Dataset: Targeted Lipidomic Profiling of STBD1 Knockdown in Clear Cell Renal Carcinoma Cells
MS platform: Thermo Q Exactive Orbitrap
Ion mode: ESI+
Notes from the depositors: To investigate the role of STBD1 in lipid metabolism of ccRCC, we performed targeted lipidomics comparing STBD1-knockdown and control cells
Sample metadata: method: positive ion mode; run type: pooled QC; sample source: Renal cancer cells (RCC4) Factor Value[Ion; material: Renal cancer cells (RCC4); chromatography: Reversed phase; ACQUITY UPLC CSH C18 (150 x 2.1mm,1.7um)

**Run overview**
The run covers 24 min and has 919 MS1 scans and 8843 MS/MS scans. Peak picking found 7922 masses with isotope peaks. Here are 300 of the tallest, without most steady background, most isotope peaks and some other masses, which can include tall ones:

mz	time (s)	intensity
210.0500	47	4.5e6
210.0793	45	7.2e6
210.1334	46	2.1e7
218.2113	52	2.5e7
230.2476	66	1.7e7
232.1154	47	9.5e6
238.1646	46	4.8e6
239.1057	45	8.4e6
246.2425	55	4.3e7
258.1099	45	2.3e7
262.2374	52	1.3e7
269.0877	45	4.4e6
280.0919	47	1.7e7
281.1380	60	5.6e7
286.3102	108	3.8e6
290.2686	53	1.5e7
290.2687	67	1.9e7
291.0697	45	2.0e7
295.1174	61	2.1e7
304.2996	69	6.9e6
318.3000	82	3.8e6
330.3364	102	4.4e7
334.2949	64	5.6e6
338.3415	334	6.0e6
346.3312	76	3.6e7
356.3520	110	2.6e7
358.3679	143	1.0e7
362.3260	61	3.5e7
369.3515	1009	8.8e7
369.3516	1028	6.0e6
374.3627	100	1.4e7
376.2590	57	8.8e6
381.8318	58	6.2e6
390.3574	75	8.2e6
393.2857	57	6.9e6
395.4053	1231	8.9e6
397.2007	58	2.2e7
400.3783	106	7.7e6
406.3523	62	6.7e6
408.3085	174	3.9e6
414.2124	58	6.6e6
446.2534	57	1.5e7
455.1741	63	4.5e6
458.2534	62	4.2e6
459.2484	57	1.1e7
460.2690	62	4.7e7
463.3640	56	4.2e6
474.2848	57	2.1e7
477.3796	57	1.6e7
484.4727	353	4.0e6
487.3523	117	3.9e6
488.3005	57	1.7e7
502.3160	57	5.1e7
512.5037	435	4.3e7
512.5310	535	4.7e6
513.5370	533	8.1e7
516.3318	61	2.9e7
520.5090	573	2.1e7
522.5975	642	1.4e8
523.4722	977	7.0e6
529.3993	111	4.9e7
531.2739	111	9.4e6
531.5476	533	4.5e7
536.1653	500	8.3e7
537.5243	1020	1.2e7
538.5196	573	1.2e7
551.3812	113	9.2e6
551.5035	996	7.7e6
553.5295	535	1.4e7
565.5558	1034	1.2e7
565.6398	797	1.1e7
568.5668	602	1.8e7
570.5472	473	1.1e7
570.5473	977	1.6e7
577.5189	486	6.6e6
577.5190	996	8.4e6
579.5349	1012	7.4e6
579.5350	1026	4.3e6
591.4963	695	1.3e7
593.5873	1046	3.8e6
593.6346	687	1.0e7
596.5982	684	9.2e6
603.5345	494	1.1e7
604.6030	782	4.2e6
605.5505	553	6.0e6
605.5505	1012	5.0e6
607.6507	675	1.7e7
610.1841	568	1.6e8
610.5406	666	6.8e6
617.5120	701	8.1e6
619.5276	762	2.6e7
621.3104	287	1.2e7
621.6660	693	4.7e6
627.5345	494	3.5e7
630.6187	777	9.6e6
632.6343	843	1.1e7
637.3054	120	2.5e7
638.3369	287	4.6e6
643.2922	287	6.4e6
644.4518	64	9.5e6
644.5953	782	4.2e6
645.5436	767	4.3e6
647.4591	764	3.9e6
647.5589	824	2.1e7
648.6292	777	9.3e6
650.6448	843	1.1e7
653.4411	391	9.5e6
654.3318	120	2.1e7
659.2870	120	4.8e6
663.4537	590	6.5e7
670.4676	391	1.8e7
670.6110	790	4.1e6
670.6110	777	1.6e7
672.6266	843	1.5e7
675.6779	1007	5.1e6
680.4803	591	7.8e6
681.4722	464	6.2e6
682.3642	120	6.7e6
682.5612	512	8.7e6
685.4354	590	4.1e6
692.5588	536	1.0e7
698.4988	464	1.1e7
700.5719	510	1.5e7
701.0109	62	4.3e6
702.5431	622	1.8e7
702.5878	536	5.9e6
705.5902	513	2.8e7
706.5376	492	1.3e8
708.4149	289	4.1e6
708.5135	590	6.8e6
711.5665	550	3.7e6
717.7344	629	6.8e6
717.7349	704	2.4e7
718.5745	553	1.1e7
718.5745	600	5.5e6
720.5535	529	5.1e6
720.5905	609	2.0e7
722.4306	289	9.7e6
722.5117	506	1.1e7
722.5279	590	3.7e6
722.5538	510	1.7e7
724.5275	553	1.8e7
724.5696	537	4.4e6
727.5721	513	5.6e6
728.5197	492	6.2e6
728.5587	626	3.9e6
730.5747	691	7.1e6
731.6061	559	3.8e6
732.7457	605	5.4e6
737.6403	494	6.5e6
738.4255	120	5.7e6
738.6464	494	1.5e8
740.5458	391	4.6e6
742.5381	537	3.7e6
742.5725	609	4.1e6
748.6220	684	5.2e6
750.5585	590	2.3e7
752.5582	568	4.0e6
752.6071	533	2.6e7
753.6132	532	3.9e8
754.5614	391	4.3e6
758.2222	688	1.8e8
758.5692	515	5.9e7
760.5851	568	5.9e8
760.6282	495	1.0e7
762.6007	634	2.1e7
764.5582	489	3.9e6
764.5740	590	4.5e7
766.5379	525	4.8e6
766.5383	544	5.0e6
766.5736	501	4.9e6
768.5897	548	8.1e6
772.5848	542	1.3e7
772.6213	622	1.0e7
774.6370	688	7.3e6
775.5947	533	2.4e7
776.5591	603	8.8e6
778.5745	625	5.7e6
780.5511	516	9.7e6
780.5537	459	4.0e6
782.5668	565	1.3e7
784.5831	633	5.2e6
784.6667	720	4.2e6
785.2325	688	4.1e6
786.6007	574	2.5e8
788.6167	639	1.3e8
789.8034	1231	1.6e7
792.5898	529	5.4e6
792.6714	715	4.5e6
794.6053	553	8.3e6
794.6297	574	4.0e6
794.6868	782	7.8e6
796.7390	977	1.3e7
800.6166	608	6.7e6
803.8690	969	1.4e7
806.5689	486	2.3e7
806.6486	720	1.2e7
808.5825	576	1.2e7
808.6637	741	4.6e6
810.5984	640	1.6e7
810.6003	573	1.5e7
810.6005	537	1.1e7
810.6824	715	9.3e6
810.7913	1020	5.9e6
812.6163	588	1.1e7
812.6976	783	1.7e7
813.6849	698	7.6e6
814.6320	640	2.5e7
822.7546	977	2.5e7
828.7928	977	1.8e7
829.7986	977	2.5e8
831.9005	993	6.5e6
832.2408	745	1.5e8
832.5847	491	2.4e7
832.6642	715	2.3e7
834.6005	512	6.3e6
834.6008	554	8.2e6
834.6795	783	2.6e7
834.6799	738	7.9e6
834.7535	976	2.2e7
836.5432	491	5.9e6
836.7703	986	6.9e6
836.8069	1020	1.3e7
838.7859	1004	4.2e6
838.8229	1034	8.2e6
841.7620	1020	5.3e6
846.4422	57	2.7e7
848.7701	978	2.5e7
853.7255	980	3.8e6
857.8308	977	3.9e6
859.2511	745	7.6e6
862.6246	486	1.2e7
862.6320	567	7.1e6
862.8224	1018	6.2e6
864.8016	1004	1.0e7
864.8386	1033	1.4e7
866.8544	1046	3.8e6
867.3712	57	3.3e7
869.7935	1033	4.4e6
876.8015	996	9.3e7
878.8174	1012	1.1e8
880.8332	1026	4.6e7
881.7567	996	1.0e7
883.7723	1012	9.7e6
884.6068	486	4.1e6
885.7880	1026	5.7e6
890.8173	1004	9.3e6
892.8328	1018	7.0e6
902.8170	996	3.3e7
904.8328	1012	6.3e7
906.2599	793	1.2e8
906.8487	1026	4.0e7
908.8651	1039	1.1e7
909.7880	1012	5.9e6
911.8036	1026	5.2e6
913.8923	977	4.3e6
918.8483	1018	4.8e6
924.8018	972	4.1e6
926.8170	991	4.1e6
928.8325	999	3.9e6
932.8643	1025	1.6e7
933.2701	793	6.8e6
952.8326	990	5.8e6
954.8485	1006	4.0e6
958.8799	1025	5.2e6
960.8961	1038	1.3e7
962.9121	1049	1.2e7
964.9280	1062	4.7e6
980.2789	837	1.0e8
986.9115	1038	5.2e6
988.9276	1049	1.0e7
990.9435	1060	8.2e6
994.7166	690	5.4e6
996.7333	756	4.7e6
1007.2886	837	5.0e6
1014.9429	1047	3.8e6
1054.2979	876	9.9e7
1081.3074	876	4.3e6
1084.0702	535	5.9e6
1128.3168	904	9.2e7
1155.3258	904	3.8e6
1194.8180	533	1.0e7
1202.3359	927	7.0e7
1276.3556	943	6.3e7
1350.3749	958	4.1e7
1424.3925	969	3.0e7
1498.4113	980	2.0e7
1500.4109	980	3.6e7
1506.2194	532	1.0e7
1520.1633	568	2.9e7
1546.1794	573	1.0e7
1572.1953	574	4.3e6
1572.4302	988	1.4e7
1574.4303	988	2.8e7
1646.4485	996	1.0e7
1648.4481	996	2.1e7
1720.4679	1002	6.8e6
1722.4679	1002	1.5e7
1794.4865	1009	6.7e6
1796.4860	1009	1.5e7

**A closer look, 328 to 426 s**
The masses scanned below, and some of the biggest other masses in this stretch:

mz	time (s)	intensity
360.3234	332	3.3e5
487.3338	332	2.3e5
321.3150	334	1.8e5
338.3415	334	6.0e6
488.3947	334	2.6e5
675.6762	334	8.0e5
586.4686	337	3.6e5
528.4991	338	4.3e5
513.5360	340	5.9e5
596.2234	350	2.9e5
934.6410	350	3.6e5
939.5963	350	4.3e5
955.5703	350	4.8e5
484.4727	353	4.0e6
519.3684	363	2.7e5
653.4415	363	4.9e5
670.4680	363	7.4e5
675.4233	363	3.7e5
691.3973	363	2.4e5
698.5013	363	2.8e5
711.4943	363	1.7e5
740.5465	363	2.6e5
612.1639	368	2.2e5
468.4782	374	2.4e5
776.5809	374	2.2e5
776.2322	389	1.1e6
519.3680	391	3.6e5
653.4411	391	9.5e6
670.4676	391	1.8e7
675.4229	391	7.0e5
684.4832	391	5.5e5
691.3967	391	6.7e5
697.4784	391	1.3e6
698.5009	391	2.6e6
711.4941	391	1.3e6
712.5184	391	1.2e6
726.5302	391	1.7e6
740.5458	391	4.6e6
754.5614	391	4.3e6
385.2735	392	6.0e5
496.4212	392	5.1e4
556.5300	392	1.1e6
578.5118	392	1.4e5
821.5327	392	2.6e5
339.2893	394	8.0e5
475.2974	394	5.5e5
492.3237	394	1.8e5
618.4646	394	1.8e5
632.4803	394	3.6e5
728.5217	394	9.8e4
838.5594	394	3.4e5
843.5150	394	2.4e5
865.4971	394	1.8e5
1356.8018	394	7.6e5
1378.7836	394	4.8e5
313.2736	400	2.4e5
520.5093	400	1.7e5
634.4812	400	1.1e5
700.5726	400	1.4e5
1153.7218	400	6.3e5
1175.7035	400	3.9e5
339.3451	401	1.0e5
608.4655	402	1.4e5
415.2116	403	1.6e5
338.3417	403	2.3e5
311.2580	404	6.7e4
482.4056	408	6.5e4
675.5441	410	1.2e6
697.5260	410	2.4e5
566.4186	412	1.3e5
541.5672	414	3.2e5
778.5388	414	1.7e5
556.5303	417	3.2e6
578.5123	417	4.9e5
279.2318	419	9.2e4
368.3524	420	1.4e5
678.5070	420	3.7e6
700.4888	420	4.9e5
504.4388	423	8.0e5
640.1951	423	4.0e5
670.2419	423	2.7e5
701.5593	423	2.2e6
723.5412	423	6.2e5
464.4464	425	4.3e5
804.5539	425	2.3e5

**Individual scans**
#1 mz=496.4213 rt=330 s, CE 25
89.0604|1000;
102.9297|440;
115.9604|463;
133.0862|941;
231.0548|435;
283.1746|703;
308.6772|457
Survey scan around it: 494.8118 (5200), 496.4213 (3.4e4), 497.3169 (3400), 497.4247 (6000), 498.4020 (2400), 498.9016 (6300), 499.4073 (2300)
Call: Best ion formula, uncertain: C26H58NO7+.

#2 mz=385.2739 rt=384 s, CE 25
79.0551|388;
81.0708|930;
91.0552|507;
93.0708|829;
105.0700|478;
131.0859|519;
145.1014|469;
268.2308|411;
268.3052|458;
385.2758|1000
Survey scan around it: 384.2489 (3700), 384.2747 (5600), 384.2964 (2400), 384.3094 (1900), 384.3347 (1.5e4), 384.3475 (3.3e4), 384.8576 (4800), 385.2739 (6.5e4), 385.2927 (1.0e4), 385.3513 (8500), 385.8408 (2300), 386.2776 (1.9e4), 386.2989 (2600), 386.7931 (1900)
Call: Ion formula C25H37O3+; adduct and structure open.
Annotated peaks:
79.0551 = C6H7+
81.0708 = C6H9+
91.0552 = C7H7+
93.0708 = C7H9+
105.0700 = C8H9+
131.0859 = C10H11+
145.1014 = C11H13+
385.2758 = precursor

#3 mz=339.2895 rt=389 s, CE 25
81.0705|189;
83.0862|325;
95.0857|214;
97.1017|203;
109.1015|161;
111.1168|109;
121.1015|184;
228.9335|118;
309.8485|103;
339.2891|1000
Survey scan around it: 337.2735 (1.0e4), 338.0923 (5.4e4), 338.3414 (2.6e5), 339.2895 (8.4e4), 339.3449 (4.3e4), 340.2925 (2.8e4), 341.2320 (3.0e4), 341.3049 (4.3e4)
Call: Ion formula C21H39O3+; adduct and structure open. Class: Glycerolipids.
Annotated peaks:
81.0705 = C6H9+
83.0862 = C6H11+
95.0857 = C7H11+
97.1017 = C7H13+
109.1015 = C8H13+
111.1168 = C8H15+
121.1015 = C9H13+
339.2891 = precursor

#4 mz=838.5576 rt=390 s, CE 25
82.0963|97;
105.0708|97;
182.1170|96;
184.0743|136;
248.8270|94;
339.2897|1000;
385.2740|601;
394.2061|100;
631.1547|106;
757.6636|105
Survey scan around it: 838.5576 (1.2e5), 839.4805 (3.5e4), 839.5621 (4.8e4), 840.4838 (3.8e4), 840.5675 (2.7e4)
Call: Ion formula C46H81NO10P+; adduct and structure open.

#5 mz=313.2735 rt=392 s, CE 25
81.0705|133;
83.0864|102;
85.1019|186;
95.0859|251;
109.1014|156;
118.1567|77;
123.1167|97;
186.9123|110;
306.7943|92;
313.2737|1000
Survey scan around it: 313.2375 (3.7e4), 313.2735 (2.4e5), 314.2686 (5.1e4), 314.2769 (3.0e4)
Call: Probably MG 16:0, C19H38O4, as [M+H-H2O]+.
Annotated peaks:
81.0705 = C6H9+
83.0864 = C6H11+
85.1019 = C6H13+
95.0859 = C7H11+
109.1014 = C8H13+
123.1167 = C9H15+ (C10H22O3 lost)
313.2737 = precursor

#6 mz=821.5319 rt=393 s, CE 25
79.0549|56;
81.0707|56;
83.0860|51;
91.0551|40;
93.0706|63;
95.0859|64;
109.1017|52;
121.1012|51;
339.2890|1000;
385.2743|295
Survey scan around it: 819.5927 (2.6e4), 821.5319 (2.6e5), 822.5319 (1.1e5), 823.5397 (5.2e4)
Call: Comes out with scan 4, and together they fit one molecule, C46H77O10P, as [M+NH4]+ there and [M+H]+ here. The ion is then C46H78O10P+.

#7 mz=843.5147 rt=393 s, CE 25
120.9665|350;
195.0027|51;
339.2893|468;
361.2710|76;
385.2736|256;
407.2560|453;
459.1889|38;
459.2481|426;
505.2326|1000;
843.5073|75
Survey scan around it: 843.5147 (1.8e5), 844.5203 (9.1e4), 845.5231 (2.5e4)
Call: Appears at about the same time as scan 4, and together they fit one molecule, C46H77O10P, as [M+NH4]+ there and [M+Na]+ here. So this ion is probably C46H77NaO10P+.
Annotated peaks:
339.2893 = C19H40NaO3+
407.2560 = C18H41NaO6P+

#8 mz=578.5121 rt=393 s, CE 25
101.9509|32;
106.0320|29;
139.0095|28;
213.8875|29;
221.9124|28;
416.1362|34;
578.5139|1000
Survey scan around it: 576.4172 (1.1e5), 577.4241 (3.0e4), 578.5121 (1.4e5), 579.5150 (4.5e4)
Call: Ion formula C34H69NNaO4+; adduct and structure open. This ion alone may not settle the call.

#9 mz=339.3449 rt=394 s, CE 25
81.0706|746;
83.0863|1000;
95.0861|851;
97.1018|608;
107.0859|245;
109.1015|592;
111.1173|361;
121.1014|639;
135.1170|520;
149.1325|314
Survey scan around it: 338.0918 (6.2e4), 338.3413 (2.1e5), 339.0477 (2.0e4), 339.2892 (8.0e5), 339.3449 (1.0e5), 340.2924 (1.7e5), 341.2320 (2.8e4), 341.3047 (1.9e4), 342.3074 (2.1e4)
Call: Ion formula C22H44NO+; adduct and structure open. Class: Fatty Acyls. The selected precursor is its M+1 isotope peak. The spectrum may be mixed.

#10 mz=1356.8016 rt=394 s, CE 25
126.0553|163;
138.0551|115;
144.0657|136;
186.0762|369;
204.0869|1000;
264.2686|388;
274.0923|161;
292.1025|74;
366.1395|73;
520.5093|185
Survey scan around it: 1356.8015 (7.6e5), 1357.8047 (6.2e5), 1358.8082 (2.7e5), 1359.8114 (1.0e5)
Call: Ion formula C65H118N3O26+; adduct and structure open. Class: Sphingolipids.
Annotated peaks:
126.0553 = C6H8NO2+
138.0551 = C7H8NO2+
144.0657 = C6H10NO3+
186.0762 = C8H12NO4+
204.0869 = C8H14NO5+

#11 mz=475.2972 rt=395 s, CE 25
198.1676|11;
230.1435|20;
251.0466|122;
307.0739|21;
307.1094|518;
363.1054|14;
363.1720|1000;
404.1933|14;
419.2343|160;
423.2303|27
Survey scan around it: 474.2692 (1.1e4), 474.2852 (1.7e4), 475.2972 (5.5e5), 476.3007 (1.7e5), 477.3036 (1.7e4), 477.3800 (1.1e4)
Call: Ion formula C28H44O4P+; adduct and structure open.

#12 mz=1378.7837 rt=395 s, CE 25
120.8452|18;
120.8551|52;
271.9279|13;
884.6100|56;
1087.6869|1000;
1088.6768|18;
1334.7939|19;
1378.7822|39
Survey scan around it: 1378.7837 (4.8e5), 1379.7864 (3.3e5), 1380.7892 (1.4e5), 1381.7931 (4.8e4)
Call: C65H117N3NaO26+; most likely C65H117N3O26 as [M+Na]+. No structure assigned.
Annotated peaks:
1087.6869 = C50H103O24+
1378.7822 = precursor
Candidates for C65H117N3O26 [M+Na]+, with the chance of each:
0.45 GM2 d18:1/16:0, CCCCCCCCCCCCCC=CC(O)C(COC1OC(CO)C(OC2OC(CO)C(OC3OC(CO)C(O)C(O)C3NC(C)=O)C(OC3(C(=O)O)CC(O)C(NC(C)=O)C(C(O)C(O)CO)O3)C2O)C(O)C1O)NC(=O)CCCCCCCCCCCCCCC
0.15 GM2 d20:0/14:1, CCCCC=CCCCCCCCC(=O)NC(COC1OC(CO)C(OC2OC(CO)C(OC3OC(CO)C(O)C(O)C3NC(C)=O)C(OC3(C(=O)O)CC(O)C(NC(C)=O)C(C(O)C(O)CO)O3)C2O)C(O)C1O)C(O)CCCCCCCCCCCCCCCCC
0.06 CCCCCCCCCCCCCC=CC(O)C(COC1OC(CO)C(OC2OC(CO)C(OC3OC(COC4(C(=O)O)CC(O)C(NC(C)=O)C(C(O)C(O)CO)O4)C(O)C(O)C3NC(C)=O)C(O)C2O)C(O)C1O)NC(=O)CCCCCCCCCCCCCCC
0.34 other

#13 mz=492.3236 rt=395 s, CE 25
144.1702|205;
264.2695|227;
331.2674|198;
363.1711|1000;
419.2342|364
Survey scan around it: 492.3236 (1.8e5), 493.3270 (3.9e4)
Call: Best ion formula, uncertain: C28H47NO4P+.

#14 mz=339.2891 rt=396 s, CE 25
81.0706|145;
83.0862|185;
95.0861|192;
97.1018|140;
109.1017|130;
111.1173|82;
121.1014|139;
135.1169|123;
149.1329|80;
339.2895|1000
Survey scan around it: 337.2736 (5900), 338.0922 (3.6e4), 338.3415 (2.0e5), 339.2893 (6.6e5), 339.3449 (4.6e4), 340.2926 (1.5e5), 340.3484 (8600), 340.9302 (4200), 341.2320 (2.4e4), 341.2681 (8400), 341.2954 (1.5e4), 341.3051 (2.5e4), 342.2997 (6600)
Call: Ion formula C21H39O3+; adduct and structure open. Class: Glycerolipids.
Annotated peaks:
81.0706 = C6H9+
83.0862 = C6H11+
95.0861 = C7H11+
97.1018 = C7H13+
109.1017 = C8H13+
111.1173 = C8H15+
121.1014 = C9H13+
135.1169 = C10H15+
149.1329 = C11H17+ (C10H22O3 lost)
339.2895 = precursor

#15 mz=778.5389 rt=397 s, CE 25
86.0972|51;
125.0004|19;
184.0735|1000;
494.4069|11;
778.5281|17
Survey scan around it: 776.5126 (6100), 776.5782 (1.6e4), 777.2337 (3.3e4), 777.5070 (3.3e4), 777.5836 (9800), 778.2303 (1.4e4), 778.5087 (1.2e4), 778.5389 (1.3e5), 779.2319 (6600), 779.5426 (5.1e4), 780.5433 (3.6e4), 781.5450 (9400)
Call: C44H77NO8P+; most likely C44H76NO8P as [M+H]+. No structure assigned. Class: Glycerophospholipids.
Annotated peaks:
86.0972 = C5H12N+
184.0735 = C5H15NO4P+

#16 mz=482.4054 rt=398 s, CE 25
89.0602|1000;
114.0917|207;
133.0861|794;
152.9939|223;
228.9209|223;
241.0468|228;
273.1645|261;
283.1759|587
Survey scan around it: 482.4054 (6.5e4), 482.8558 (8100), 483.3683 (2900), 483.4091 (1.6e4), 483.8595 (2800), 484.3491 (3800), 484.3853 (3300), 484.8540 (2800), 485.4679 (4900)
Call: Ion formula C25H56NO7+; adduct and structure open. Class: Organooxygen compounds.
Annotated peaks:
283.1759 = C12H27O7+ (C13H29N lost)

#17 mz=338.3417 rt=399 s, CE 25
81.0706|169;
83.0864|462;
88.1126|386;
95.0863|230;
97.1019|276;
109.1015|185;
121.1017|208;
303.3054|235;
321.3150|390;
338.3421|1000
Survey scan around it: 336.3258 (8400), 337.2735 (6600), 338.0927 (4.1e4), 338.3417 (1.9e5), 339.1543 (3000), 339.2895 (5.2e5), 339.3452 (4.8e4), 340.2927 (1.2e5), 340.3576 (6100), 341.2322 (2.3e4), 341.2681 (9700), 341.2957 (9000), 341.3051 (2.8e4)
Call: C22H44NO+; most likely C22H43NO as [M+H]+. No structure assigned. Class: Fatty Acyls.
Annotated peaks:
81.0706 = C6H9+
83.0864 = C6H11+
88.1126 = C5H14N+
95.0863 = C7H11+
97.1019 = C7H13+
109.1015 = C8H13+
121.1017 = C9H13+
303.3054 = C22H39+ (H2O + NH3 lost)
338.3421 = precursor

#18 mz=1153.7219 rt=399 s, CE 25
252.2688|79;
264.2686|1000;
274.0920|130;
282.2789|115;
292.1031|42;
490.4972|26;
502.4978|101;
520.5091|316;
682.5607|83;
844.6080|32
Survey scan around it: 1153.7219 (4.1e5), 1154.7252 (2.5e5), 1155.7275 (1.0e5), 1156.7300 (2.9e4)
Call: Ion formula C57H105N2O21+; adduct and structure open.

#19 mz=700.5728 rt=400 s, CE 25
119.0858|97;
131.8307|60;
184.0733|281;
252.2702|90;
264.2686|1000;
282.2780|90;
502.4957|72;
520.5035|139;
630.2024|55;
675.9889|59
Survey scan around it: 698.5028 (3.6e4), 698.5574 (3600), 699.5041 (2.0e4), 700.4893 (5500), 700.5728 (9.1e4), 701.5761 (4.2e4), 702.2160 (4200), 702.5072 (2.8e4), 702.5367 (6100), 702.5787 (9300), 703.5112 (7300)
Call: HexCer 18:1;O2/16:0, C40H77NO8, [M+H]+; hexosylceramide by its class-specific fragments. Double-bond positions are not determined.
Annotated peaks:
119.0858 = C9H11+
252.2702 = C17H34N+
520.5035 = C38H64+•

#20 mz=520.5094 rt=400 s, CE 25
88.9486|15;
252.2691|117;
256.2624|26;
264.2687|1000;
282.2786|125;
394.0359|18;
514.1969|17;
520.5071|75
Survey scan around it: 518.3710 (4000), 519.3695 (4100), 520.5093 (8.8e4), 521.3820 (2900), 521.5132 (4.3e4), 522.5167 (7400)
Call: Ion formula C34H66NO2+; adduct and structure open.

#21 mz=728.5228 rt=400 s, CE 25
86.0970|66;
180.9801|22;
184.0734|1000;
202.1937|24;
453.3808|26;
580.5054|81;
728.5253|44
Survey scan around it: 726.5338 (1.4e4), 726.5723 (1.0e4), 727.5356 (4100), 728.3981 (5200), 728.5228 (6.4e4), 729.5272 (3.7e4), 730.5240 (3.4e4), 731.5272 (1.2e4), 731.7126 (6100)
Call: Level 3: PC 32:3 | C40H74NO8P | [M+H]+. Only the total of carbons and double bonds is known.
Annotated peaks:
86.0970 = C5H12N+
184.0734 = C5H15NO4P+
728.5253 = precursor

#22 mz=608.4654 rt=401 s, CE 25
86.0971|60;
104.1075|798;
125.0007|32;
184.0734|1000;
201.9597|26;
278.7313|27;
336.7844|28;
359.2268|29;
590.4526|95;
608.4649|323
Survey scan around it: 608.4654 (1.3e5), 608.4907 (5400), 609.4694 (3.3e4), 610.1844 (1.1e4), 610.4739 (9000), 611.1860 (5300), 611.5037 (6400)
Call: Fragments are those of a lysophosphatidylcholine. Mass fits LPC 24:0, C32H66NO7P, as [M+H]+.
Annotated peaks:
86.0971 = C5H12N+
104.1075 = C5H14NO+
184.0734 = C5H15NO4P+
608.4649 = precursor

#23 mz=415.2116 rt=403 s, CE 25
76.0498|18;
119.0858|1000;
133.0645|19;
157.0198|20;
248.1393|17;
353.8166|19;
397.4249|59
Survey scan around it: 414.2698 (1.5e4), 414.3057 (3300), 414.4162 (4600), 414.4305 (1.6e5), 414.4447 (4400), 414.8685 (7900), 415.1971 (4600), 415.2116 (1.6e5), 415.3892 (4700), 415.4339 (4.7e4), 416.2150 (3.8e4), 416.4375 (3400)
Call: Ion formula C24H31O6+; adduct and structure open.
Annotated peaks:
119.0858 = C9H11+
Candidates, with the chance of each:
0.30 Schizandrin, COc1cc2c(c(OC)c1OC)-c1c(cc(OC)c(OC)c1OC)CC(C)(O)C(C)C2 as [M+H-H2O]+
0.04 CCc1ccc(C2OC3COC(c4ccc(CC)cc4)OC3C(C(O)CO)O2)cc1 as [M+H]+
0.03 Dimethyldibenzylidene sorbitol, Cc1ccc(C2OC3COC(c4ccc(C)c(C)c4)OC3C(C(O)CO)O2)cc1C as [M+H]+
0.63 other

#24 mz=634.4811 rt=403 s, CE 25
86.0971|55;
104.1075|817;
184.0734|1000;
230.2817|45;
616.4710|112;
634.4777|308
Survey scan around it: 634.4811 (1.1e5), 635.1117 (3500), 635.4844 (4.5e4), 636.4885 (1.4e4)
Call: C34H69NO7P+; most likely C34H68NO7P as [M+H]+. No structure assigned. Class: Glycerophospholipids.
Annotated peaks:
86.0971 = C5H12N+
104.1075 = C5H14NO+
184.0734 = C5H15NO4P+
616.4710 = C34H67NO6P+ (H2O lost)
634.4777 = precursor

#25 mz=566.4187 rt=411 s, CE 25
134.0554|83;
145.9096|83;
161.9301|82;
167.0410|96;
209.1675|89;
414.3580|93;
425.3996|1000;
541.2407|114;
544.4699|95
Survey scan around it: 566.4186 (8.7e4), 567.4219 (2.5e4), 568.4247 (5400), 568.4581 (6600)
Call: lysophosphatidylethanolamine; LPE 24:0; C29H60NO7P; [M+H]+.
Annotated peaks:
425.3996 = C27H53O3+ (C2H8NO4P lost)

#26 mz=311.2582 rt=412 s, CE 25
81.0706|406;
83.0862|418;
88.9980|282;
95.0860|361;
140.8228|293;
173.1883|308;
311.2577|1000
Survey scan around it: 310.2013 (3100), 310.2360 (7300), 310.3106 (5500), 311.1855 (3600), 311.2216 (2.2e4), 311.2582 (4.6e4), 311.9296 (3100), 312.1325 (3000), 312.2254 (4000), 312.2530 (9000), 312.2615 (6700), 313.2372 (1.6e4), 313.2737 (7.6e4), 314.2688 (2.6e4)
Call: Ion formula C19H35O3+; adduct and structure open.
Annotated peaks:
81.0706 = C6H9+
83.0862 = C6H11+
95.0860 = C7H11+
311.2577 = precursor
Candidates for C19H36O4 [M+H-H2O]+, with the chance of each:
0.17 Avocadene 1-acetate, C=CCCCCCCCCCCCC(O)CC(O)COC(C)=O
0.83 other

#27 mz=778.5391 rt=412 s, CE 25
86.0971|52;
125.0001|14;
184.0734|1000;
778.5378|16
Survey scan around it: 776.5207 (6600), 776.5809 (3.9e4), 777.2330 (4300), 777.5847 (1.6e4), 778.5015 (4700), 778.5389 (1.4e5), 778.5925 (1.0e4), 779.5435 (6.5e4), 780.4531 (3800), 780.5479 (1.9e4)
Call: C44H77NO8P+; most likely C44H76NO8P as [M+H]+. No structure assigned. Class: Glycerophospholipids.
Annotated peaks:
86.0971 = C5H12N+
184.0734 = C5H15NO4P+
778.5378 = precursor

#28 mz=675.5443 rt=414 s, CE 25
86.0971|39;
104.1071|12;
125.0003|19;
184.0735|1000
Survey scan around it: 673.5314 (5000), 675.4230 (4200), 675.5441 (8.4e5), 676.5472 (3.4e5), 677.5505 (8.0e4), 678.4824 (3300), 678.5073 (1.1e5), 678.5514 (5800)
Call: C37H76N2O6P+; most likely C37H75N2O6P as [M+H]+. No structure assigned.
Annotated peaks:
184.0735 = C5H15NO4P+

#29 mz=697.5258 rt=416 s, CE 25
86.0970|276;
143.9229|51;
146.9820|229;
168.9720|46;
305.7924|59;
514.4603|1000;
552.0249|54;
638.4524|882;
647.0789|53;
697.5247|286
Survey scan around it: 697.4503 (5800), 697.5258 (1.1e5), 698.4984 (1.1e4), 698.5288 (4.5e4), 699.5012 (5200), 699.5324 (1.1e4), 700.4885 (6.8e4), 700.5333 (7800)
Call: Elutes with scan 28, and together they fit one molecule, C37H75N2O6P, as [M+H]+ there and [M+Na]+ here. Lipid SM 32:1;O2 (C37H75N2O6P, [M+Na]+); chains and positions are not fixed.
Annotated peaks:
86.0970 = C5H12N+
146.9820 = C2H5NaO4P+
514.4603 = C32H61NNaO2+ (C5H14NO4P lost)
697.5247 = precursor

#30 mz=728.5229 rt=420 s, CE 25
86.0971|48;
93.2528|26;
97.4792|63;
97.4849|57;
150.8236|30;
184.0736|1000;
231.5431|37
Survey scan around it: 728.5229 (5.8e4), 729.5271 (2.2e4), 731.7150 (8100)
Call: C40H75NO8P+; most likely C40H74NO8P as [M+H]+. No structure assigned. Class: Glycerophospholipids.
Annotated peaks:
86.0971 = C5H12N+
184.0736 = C5H15NO4P+

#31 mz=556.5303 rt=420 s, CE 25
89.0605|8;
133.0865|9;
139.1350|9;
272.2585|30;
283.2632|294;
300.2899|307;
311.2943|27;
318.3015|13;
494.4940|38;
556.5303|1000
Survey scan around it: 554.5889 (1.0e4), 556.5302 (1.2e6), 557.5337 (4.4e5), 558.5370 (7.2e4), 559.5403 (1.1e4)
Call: Best ion formula, uncertain: C34H70NO4+.

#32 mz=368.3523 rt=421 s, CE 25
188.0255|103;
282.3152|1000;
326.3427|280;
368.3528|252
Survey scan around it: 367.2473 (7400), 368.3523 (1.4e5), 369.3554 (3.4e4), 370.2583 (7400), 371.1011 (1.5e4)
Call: Ion formula C23H46NO2+; adduct and structure open. A better scan would help confirm this.

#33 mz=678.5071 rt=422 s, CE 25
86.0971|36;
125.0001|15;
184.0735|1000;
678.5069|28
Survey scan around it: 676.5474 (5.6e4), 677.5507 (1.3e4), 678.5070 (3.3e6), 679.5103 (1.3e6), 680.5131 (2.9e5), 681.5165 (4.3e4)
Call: C36H73NO8P+; most likely C36H72NO8P as [M+H]+. No structure assigned. Class: Glycerophospholipids.
Annotated peaks:
184.0735 = C5H15NO4P+
678.5069 = precursor

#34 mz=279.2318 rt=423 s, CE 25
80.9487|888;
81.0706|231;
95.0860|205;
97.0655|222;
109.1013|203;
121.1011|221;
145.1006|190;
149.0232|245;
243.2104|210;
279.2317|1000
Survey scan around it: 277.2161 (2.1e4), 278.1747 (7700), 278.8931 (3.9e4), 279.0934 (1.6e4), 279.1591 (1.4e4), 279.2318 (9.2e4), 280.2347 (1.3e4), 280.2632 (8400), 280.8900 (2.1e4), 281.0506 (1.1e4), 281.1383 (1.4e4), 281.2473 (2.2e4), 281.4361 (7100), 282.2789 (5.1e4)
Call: Ion formula C18H31O2+; adduct and structure open.

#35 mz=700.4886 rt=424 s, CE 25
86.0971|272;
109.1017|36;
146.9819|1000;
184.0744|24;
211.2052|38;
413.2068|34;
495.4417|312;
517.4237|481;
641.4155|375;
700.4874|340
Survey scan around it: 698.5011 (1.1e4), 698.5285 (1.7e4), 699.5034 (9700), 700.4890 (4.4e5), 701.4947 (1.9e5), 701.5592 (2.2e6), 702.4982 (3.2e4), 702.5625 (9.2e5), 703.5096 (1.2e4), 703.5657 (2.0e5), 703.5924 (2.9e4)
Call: Appears at about the same time as scan 33, and the two masses fit one molecule, C36H72NO8P, as [M+H]+ there and [M+Na]+ here. Lipid PC 28:0 (C36H72NO8P, [M+Na]+), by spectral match. Only the total of carbons and double bonds is known. Belongs to phosphatidylcholine.
Annotated peaks:
86.0971 = C5H12N+
146.9819 = C2H5NaO4P+
413.2068 = C19H35NaO6P+
517.4237 = C31H58NaO4+ (C5H14NO4P lost)
700.4874 = precursor

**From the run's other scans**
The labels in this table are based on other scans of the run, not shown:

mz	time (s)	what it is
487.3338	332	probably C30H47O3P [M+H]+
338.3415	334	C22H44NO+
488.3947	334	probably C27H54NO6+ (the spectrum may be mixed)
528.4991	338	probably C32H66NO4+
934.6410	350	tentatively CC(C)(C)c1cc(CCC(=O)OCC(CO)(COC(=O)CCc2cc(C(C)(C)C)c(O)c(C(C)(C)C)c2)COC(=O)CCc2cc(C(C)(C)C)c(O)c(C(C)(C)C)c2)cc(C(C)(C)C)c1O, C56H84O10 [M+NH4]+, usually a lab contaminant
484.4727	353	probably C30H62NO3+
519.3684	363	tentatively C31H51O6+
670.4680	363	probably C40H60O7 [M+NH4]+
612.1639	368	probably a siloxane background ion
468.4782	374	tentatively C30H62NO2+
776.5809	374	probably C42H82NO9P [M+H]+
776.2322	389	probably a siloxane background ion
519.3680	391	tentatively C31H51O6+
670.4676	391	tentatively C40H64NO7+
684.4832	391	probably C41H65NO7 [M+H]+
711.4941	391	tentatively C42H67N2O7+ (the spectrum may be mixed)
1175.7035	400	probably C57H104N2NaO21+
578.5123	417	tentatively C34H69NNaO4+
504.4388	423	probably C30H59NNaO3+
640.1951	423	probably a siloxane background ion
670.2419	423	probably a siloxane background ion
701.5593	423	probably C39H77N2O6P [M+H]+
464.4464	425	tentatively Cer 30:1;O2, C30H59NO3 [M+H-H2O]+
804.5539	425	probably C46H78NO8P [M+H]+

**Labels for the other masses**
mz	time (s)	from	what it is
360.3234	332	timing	probably [M+Na]+ of the molecule that gives 338.3415 (C22H43NO)
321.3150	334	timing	probably [M+H-NH3]+ of the molecule that gives 338.3415 (C22H43NO)
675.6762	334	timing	probably [2M+H]+ of the molecule that gives 338.3415 (C22H43NO)
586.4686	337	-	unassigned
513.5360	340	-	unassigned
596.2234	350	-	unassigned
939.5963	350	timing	probably [M+Na]+ of the molecule that gives 934.6410 (C56H84O10), usually a lab contaminant
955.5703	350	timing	probably [M+K]+ of the molecule that gives 934.6410 (C56H84O10), usually a lab contaminant
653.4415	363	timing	probably [M+H]+ of the molecule that gives 670.4680 (C40H60O7)
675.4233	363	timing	probably [M+Na]+ of the molecule that gives 670.4680 (C40H60O7)
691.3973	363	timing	probably [M+K]+ of the molecule that gives 670.4680 (C40H60O7)
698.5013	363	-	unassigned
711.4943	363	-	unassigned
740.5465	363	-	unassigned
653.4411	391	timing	probably [M+H]+ of the molecule that gives 670.4676 (tentatively C40H60O7)
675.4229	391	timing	probably [M+Na]+ of the molecule that gives 670.4676 (tentatively C40H60O7)
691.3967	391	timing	probably [M+K]+ of the molecule that gives 670.4676 (tentatively C40H60O7)
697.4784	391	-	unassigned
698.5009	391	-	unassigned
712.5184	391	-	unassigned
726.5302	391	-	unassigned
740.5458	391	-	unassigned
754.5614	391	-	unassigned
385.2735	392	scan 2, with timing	C25H37O3+, probably an in-source fragment of the molecule that gives 838.5594 (C46H77O10P)
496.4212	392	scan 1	tentatively C26H58NO7+
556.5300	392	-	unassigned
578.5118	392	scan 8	probably C34H69NNaO4+
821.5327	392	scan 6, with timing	probably [M+H]+ of the molecule that gives 838.5594 (C46H77O10P)
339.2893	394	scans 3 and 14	C21H39O3+
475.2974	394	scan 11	probably C28H44O4P+
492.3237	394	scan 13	tentatively C28H47NO4P+
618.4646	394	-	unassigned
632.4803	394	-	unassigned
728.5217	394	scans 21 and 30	PC 32:3, C40H74NO8P [M+H]+
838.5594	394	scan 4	probably C46H81NO10P+, which with 821.5327, 843.5150, 865.4971 and 385.2735 fits [M+NH4]+ of C46H77O10P
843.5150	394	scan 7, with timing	probably [M+Na]+ of the molecule that gives 838.5594 (C46H77O10P)
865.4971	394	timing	probably [M+2Na-H]+ of the molecule that gives 838.5594 (C46H77O10P)
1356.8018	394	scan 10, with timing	probably [M+H]+ of the molecule that gives 1378.7836 (C65H117N3O26)
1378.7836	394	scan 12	probably C65H117N3O26 [M+Na]+
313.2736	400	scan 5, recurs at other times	likely MG 16:0, C19H38O4 [M+H-H2O]+ (perhaps background, or a peak's tail)
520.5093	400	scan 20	probably C34H66NO2+
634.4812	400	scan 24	probably C34H68NO7P [M+H]+
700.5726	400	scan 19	HexCer 18:1;O2/16:0, C40H77NO8 [M+H]+
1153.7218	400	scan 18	probably C57H105N2O21+
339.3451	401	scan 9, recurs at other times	perhaps an isotope peak of C22H44NO+ (perhaps background, or a peak's tail)
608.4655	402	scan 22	LPC 24:0, C32H66NO7P [M+H]+
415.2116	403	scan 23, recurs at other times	C24H31O6+ (perhaps background, or a peak's tail)
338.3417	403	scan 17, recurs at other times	probably C22H43NO [M+H]+ (perhaps background, or a peak's tail)
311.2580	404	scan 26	C19H35O3+
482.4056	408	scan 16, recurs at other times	C25H56NO7+ (perhaps background, or a peak's tail)
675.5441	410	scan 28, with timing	probably [M+H]+ of the molecule that gives 697.5260 (SM 32:1;O2)
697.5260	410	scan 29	SM 32:1;O2, C37H75N2O6P [M+Na]+
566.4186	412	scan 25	LPE 24:0, C29H60NO7P [M+H]+
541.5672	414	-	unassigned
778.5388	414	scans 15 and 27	probably C44H76NO8P [M+H]+
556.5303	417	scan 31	tentatively C34H70NO4+
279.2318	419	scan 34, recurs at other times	probably C18H31O2+ (perhaps background, or a peak's tail)
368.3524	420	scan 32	probably C23H46NO2+
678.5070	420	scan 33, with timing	probably [M+H]+ of the molecule that gives 700.4888 (putatively PC 28:0)
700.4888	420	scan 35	putatively PC 28:0, C36H72NO8P [M+Na]+
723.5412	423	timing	probably [M+Na]+ of the molecule that gives 701.5593 (C39H77N2O6P)

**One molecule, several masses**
- At 334 s, 4 masses probably come from one molecule, C22H43NO: 338.3415 [M+H]+, 360.3234 [M+Na]+, 675.6762 [2M+H]+ and 321.3150 [M+H-NH3]+.
- At 350 s, 3 masses probably come from one molecule, tentatively CC(C)(C)c1cc(CCC(=O)OCC(CO)(COC(=O)CCc2cc(C(C)(C)C)c(O)c(C(C)(C)C)c2)COC(=O)CCc2cc(C(C)(C)C)c(O)c(C(C)(C)C)c2)cc(C(C)(C)C)c1O (C56H84O10), usually a lab contaminant: 934.6410 [M+NH4]+, 939.5963 [M+Na]+ and 955.5703 [M+K]+.
- At 363 s, 4 masses probably come from one molecule, C40H60O7: 670.4680 [M+NH4]+, 653.4415 [M+H]+, 675.4233 [M+Na]+ and 691.3973 [M+K]+.
- At 391 s, 4 masses probably come from one molecule, C40H60O7: 670.4676 [M+NH4]+, 653.4411 [M+H]+, 675.4229 [M+Na]+ and 691.3967 [M+K]+.
- At 394 s, 2 masses probably come from one molecule, C65H117N3O26: 1378.7836 [M+Na]+ and 1356.8018 [M+H]+.
- At 394 s, 5 masses probably come from one molecule, C46H77O10P: 838.5594 [M+NH4]+, 821.5327 [M+H]+, 843.5150 [M+Na]+, 865.4971 [M+2Na-H]+ and 385.2735 fragment.
- At 410 s, 2 masses probably come from one molecule, SM 32:1;O2 (C37H75N2O6P): 697.5260 [M+Na]+ and 675.5441 [M+H]+.
- At 420 s, 2 masses probably come from one molecule, putatively PC 28:0 (C36H72NO8P): 700.4888 [M+Na]+ and 678.5070 [M+H]+.
- At 423 s, 2 masses probably come from one molecule, C39H77N2O6P: 701.5593 [M+H]+ and 723.5412 [M+Na]+.